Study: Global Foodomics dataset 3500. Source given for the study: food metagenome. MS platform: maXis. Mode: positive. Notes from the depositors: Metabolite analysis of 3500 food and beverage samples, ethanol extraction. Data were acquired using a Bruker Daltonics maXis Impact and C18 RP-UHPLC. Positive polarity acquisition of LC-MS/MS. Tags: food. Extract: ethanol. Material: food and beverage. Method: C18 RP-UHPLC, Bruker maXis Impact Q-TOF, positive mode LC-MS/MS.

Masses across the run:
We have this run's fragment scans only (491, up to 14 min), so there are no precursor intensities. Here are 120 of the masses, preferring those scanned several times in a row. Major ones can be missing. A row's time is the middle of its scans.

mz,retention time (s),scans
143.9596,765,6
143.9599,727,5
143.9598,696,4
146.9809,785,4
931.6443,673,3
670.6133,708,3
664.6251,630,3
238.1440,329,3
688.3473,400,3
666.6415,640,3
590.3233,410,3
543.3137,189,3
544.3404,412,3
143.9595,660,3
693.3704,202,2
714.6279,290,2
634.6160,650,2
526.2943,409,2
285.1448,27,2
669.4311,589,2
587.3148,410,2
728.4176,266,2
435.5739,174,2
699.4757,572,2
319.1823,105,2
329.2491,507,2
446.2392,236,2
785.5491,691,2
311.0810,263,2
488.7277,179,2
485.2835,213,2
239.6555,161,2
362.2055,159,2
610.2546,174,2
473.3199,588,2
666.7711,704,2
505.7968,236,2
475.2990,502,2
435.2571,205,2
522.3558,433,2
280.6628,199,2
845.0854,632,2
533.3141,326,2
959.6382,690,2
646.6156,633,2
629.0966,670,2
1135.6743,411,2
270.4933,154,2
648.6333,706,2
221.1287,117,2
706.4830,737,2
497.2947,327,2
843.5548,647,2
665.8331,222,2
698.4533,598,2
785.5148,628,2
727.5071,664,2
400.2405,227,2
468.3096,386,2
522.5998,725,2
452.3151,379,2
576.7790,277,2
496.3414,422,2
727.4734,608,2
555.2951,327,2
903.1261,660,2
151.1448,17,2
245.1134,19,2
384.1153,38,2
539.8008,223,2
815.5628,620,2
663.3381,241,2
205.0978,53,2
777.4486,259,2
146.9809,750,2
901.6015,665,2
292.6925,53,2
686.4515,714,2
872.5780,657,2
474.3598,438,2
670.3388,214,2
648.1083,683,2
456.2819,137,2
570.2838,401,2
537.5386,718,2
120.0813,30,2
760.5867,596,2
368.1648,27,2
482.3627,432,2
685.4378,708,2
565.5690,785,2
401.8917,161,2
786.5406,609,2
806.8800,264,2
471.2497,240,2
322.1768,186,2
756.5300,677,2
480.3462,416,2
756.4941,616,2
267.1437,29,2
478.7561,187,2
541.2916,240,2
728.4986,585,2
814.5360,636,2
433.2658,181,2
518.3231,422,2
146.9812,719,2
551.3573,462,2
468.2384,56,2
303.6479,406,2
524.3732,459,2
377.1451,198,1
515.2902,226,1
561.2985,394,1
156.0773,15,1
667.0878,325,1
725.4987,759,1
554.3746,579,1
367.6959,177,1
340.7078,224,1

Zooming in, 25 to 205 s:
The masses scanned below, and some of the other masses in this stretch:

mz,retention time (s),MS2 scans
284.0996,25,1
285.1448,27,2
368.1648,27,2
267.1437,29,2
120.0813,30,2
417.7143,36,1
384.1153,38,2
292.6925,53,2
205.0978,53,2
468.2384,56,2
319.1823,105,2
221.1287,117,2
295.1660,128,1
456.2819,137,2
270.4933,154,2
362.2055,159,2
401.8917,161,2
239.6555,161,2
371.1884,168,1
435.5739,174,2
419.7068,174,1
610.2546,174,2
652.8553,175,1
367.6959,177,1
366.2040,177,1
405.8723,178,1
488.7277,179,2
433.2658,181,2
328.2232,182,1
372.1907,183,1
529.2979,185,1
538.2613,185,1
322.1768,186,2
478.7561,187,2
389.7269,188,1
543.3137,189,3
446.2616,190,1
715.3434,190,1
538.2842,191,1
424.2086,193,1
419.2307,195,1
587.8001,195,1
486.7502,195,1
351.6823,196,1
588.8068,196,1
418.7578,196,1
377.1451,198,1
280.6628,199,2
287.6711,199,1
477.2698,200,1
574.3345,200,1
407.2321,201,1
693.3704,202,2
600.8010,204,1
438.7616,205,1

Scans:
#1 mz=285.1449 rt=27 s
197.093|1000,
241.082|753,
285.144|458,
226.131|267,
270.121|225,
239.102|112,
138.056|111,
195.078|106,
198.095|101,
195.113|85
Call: Tentative: Palythene (C13H20N2O5, [M+H]+), CC=CNC1=C(OC)C(=NCC(=O)O)CC(O)(CO)C1, or a close isomer. Ambiguous: CCC=NC1=C(OC)C(=NCC(=O)O)CC(O)(CO)C1 fits too. (Carboxylic acids and derivatives).
Peak formulas, by exact mass:
138.056 = C7H8NO2+
195.113 = C10H15N2O2+ (C3H6O3 lost)
197.093 = C9H13N2O3+ (C4H8O2 lost)
239.102 = C11H15N2O4+ (C2H6O lost)
241.082 = C10H13N2O5+ (C3H8 lost)
285.144 = C13H21N2O5+ (precursor)

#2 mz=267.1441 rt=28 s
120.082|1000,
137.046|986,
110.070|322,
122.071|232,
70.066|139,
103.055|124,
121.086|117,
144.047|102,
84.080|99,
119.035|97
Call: Small ions: 120.082 C8H10N+, 103.055 C8H7+, 84.080 C5H10N+, 70.066 C4H8N+. Often a marker: 120.082 (phenylalanine immonium); isomers are possible. No confident formula. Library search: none.

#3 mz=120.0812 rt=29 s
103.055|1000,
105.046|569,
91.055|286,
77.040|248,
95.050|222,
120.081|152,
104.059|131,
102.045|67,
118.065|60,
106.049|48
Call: Composition C8H10N+; not identified further.
Peak formulas, by exact mass:
77.040 = C6H5+ (C2H5N lost)
91.055 = C7H7+ (CH3N lost)
103.055 = C8H7+ (NH3 lost)
120.081 = C8H10N+ (precursor)

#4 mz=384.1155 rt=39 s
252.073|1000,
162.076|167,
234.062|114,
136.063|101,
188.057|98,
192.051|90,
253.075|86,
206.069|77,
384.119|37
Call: S-N6-succinyladenosine, C14H17N5O8, [M+H]+, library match (level 2). SMILES O=C(O)CC(Nc1ncnc2c1ncn2C1OC(CO)C(O)C1O)C(=O)O. (Nucleosides, nucleotides, and analogues / Purine nucleosides).
Peak formulas, by exact mass:
136.063 = C5H6N5+ protonated adenine
162.076 = C6H12NO4+
192.051 = C6H10NO6+
384.119 = C14H18N5O8+ (precursor)

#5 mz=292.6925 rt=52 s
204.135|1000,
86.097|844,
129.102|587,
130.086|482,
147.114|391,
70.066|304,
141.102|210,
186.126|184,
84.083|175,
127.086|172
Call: Small ions: 86.097 C5H12N+, 84.083 C5H10N+, 70.066 C4H8N+. Often a marker: 86.097 (leucine or isoleucine immonium), 84.083 (lysine or pipecolate immonium), 70.066 (proline immonium); isomers are possible. No confident formula. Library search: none.

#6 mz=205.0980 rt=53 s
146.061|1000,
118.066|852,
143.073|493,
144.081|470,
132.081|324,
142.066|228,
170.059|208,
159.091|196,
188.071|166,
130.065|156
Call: [M+H]+, C11H12N2O2, NC(Cc1c[nH]c2ccccc12)C(=O)O, Tryptophan [level 2]. (Indoles and derivatives).
Peak formulas, by exact mass:
118.066 = C8H8N+ (piece *c1c[nH]c2ccccc12)
130.065 = C9H8N+ indolylmethyl (quinolinium)
132.081 = C9H10N+ (piece *Cc1c[nH]c2ccccc12)
142.066 = C10H8N+ (CH5NO2 lost)
144.081 = C10H10N+ (CH3NO2 lost)
146.061 = C9H8NO+ (C2H5NO lost)
188.071 = C11H10NO2+ (NH3 lost)

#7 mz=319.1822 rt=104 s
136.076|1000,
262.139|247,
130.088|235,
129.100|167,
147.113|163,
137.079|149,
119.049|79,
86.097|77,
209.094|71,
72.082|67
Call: Small ions: 86.097 C5H12N+, 72.082 C4H10N+. No confident formula. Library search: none.

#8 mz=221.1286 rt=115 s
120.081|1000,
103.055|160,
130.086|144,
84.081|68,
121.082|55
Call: Likely formula C12H16N2O2 ([M+H]+, ion C12H17N2O2+). Class: Carboxylic acids and derivatives.
Peak formulas, by exact mass:
84.081 = C5H10N+
103.055 = C8H7+
120.081 = C8H10N+
130.086 = C6H12NO2+ (C6H5N lost)

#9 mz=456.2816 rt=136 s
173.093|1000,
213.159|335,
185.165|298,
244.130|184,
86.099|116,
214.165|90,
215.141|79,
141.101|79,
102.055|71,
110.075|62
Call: Likely formula C21H37N5O6 ([M+H]+, ion C21H38N5O6+). Class: Polypeptides.
Peak formulas, by exact mass:
102.055 = C4H8NO2+
173.093 = C7H13N2O3+
185.165 = C10H21N2O+
215.141 = C10H19N2O3+
244.130 = C10H18N3O4+

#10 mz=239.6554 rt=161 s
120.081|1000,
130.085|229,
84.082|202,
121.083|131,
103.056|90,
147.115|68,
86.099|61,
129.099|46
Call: No confident formula. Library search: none.

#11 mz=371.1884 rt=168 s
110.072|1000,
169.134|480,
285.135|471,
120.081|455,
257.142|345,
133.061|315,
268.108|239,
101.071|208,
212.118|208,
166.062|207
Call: Small ions: 101.071 C4H9N2O+. No confident formula. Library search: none.

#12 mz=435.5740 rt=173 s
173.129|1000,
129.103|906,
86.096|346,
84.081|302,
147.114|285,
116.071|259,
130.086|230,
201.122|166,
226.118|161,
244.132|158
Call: Small ions: 116.071 C5H10NO2+, 86.096 C5H12N+, 84.081 C5H10N+. Often a marker: 86.096 (leucine or isoleucine immonium), 84.081 (lysine or pipecolate immonium); isomers are possible. No confident formula. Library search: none.

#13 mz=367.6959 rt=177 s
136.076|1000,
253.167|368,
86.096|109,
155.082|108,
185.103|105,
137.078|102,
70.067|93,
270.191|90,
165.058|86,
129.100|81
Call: Small ions: 86.096 C5H12N+, 70.067 C4H8N+. No confident formula. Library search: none.

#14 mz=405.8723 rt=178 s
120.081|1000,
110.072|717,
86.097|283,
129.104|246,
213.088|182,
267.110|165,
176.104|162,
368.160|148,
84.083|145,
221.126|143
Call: Small ions: 120.081 C8H10N+, 86.097 C5H12N+. Often a marker: 120.081 (phenylalanine immonium), 86.097 (leucine or isoleucine immonium); isomers are possible. No confident formula. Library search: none.

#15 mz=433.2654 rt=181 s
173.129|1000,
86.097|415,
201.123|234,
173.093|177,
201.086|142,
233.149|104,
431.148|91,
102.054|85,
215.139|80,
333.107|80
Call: Likely formula C19H36N4O7 ([M+H]+, ion C19H37N4O7+). Class: Polypeptides. This scan alone may not settle the call.
Peak formulas, by exact mass:
86.097 = C5H12N+
173.093 = C7H13N2O3+
173.129 = C8H17N2O2+
201.086 = C8H13N2O4+
201.123 = C9H17N2O3+
215.139 = C10H19N2O3+
233.149 = C10H21N2O4+

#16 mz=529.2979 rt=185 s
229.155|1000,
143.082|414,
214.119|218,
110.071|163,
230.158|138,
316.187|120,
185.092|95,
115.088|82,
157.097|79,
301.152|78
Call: Ion formula probably C26H45N2O7S+. The call may need more than this one scan.
Peak formulas, by exact mass:
115.088 = C5H11N2O+
143.082 = C6H11N2O2+
157.097 = C7H13N2O2+
185.092 = C8H13N2O3+
229.155 = C11H21N2O3+

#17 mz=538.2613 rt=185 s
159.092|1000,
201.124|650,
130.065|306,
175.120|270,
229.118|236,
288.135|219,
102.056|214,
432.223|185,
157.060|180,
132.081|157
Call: Small ions: 132.081 C9H10N+, 102.056 C4H8NO2+. No confident formula. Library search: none.

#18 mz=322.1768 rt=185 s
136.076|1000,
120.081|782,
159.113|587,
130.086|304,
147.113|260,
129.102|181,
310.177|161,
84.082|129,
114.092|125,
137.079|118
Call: Ion formula probably C16H24N3O4+.
Peak formulas, by exact mass:
84.082 = C5H10N+
114.092 = C6H12NO+
120.081 = C8H10N+
129.102 = C6H13N2O+
130.086 = C6H12NO2+
136.076 = C8H10NO+
147.113 = C6H15N2O2+
159.113 = C7H15N2O2+

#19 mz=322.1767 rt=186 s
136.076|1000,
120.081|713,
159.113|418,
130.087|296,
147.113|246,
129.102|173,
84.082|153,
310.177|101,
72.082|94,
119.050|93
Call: Ion formula probably C16H24N3O4+.
Peak formulas, by exact mass:
72.082 = C4H10N+
84.082 = C5H10N+
119.050 = C8H7O+
120.081 = C8H10N+
129.102 = C6H13N2O+
130.087 = C6H12NO2+
136.076 = C8H10NO+
147.113 = C6H15N2O2+
159.113 = C7H15N2O2+

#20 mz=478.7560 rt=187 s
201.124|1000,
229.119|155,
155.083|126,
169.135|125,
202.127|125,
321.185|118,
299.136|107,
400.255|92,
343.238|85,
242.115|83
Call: No confident formula. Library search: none.

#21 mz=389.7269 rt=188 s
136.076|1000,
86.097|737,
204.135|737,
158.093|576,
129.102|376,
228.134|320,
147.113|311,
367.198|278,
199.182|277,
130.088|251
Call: Small ions: 147.113 C6H15N2O2+, 130.088 C6H12NO2+, 86.097 C5H12N+. Often a marker: 86.097 (leucine or isoleucine immonium); isomers are possible. No confident formula. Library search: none.

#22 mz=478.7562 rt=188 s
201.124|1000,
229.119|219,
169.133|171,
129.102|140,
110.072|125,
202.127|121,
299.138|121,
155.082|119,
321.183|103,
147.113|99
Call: Small ions: 147.113 C6H15N2O2+. No confident formula. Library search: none.

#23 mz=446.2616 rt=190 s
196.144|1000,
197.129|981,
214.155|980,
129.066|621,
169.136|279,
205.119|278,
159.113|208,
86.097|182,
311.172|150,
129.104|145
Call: Ion formula probably C19H36N5O7+.
Peak formulas, by exact mass:
86.097 = C5H12N+
129.066 = C5H9N2O2+
129.104 = C6H13N2O+
169.136 = C9H17N2O+
197.129 = C10H17N2O2+
205.119 = C8H17N2O4+
214.155 = C10H20N3O2+
311.172 = C14H23N4O4+

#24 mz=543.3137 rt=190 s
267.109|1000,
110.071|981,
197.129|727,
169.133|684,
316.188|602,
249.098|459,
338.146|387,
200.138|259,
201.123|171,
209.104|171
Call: No confident formula. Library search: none.

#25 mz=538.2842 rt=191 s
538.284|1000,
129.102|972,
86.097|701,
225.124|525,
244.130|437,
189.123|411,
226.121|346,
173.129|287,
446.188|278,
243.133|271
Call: Ion formula probably C23H41N5NaO8+. This ion alone may not settle the call.
Peak formulas, by exact mass:
86.097 = C5H12N+
129.102 = C6H13N2O+
173.129 = C8H17N2O2+
189.123 = C8H17N2O3+
538.284 = C23H41N5NaO8+ (precursor)

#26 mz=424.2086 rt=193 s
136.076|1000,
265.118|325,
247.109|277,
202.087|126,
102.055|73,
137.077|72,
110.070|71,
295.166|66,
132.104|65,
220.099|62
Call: Likely formula C20H29N3O7 ([M+H]+, ion C20H30N3O7+). Class: Polypeptides.
Peak formulas, by exact mass:
102.055 = C4H8NO2+
136.076 = C8H10NO+
202.087 = C12H12NO2+
220.099 = C12H14NO3+
247.109 = C13H15N2O3+
265.118 = C13H17N2O4+
295.166 = C15H23N2O4+
Possible structures for C20H29N3O7 [M+H]+ (probability):
Glu-Tyr-Ile, CCC(C)C(NC(=O)C(Cc1ccc(O)cc1)NC(=O)C(N)CCC(=O)O)C(=O)O 6%
Glu-Tyr-Leu, CC(C)CC(NC(=O)C(Cc1ccc(O)cc1)NC(=O)C(N)CCC(=O)O)C(=O)O 5%
other 89%

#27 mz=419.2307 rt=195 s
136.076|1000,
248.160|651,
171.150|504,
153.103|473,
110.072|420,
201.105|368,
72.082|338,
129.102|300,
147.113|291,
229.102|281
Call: Ion formula probably C21H31N4O5+. This scan alone may not settle the call.
Peak formulas, by exact mass:
72.082 = C4H10N+
110.072 = C5H8N3+
129.102 = C6H13N2O+
147.113 = C6H15N2O2+
153.103 = C8H13N2O+
171.150 = C9H19N2O+
229.102 = C18H13+
248.160 = C10H22N3O4+
Possible structures for C21H30N4O5 [M+H]+ (probability):
CC(C)C(NC(=O)C1CCCN1C(=O)C(N)Cc1ccccc1)C(=O)NCC(=O)O (in silico) 14%
other 86%

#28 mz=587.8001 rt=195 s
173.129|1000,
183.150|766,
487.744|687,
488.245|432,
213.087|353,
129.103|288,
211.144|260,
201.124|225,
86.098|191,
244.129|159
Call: Small ions: 86.098 C5H12N+. Often a marker: 86.098 (leucine or isoleucine immonium); isomers are possible. No confident formula. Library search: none.

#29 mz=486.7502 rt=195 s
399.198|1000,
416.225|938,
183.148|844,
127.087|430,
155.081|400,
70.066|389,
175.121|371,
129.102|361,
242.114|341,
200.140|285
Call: Small ions: 70.066 C4H8N+. Often a marker: 70.066 (proline immonium); isomers are possible. No confident formula. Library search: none.

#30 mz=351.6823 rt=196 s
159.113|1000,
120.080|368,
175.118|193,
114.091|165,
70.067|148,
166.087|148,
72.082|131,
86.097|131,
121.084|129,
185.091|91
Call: Small ions: 86.097 C5H12N+, 72.082 C4H10N+, 70.067 C4H8N+. No confident formula. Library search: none.

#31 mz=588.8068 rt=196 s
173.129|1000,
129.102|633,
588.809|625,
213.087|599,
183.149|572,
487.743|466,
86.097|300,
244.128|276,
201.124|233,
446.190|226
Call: Small ions: 86.097 C5H12N+. Often a marker: 86.097 (leucine or isoleucine immonium); isomers are possible. No confident formula. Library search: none.

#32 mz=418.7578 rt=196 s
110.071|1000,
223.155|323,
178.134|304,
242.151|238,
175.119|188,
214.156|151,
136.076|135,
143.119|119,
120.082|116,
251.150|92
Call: Small ions: 120.082 C8H10N+. No confident formula. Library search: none.

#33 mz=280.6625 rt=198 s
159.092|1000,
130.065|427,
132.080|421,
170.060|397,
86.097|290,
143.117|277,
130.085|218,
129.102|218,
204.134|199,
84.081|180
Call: No confident formula. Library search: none.

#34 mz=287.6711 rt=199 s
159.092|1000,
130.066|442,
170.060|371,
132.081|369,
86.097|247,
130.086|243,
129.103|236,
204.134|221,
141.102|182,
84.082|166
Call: Small ions: 86.097 C5H12N+, 84.082 C5H10N+. Often a marker: 86.097 (leucine or isoleucine immonium), 84.082 (lysine or pipecolate immonium); isomers are possible. No confident formula. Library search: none.

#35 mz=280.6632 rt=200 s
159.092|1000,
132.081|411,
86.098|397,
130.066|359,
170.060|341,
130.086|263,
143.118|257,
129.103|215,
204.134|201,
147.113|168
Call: No confident formula. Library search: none.

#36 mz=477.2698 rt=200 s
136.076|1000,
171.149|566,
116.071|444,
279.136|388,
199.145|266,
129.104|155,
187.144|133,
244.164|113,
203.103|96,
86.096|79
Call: Likely formula C24H36N4O6 ([M+H]+, ion C24H37N4O6+).
Peak formulas, by exact mass:
86.096 = C5H12N+
116.071 = C5H10NO2+
129.104 = C6H13N2O+
136.076 = C8H10NO+
171.149 = C9H19N2O+
187.144 = C9H19N2O2+
199.145 = C10H19N2O2+
203.103 = C8H15N2O4+
279.136 = C14H19N2O4+

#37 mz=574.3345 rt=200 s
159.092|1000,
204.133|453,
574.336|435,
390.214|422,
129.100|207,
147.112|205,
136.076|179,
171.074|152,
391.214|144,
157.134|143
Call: No confident formula. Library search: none.

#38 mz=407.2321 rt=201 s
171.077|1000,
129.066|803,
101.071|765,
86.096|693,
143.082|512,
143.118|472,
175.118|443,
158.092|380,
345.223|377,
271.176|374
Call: Small ions: 101.071 C4H9N2O+, 86.096 C5H12N+. Often a marker: 86.096 (leucine or isoleucine immonium); isomers are possible. No confident formula. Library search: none.

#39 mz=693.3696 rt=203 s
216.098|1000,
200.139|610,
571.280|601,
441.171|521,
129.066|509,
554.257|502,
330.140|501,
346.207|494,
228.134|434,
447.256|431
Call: No confident formula. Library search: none.

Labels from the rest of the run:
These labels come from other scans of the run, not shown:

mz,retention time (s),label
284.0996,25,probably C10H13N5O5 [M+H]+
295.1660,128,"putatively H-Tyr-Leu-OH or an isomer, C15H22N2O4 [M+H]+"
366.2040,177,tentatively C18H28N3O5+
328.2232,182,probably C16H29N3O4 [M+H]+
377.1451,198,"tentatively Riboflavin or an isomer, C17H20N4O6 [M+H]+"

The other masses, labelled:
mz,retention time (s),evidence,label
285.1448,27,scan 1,"tentatively Palythene or an isomer, C13H20N2O5 [M+H]+"
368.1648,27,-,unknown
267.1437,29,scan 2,unknown
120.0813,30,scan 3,C8H10N+
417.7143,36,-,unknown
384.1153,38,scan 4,"putatively S-N6-succinyladenosine, C14H17N5O8 [M+H]+"
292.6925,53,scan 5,unknown
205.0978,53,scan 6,"putatively Tryptophan, C11H12N2O2 [M+H]+"
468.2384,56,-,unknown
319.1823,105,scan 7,unknown
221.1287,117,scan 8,probably C12H16N2O2 [M+H]+
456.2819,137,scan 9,probably C21H37N5O6 [M+H]+
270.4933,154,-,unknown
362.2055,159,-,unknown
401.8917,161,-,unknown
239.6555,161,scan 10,unknown
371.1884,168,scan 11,unknown
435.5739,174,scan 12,unknown
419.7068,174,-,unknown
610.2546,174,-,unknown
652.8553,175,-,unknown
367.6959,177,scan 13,unknown
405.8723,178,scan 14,unknown
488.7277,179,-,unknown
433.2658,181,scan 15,probably C19H36N4O7 [M+H]+
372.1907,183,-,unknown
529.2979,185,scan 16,tentatively C26H45N2O7S+
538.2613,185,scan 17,unknown
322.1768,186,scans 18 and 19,tentatively C16H24N3O4+
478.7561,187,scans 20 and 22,unknown
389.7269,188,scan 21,unknown
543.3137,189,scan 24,unknown
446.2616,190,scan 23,tentatively C19H36N5O7+
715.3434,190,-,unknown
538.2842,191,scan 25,tentatively C23H41N5NaO8+
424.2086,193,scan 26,probably C20H29N3O7 [M+H]+
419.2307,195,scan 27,tentatively C21H31N4O5+
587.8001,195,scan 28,unknown
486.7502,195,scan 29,unknown
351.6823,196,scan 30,unknown
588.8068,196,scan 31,unknown
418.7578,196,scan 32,unknown
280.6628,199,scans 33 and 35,unknown
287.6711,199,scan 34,unknown
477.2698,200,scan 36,probably C24H36N4O6 [M+H]+
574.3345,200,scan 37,unknown
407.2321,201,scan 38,unknown
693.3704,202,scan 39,unknown
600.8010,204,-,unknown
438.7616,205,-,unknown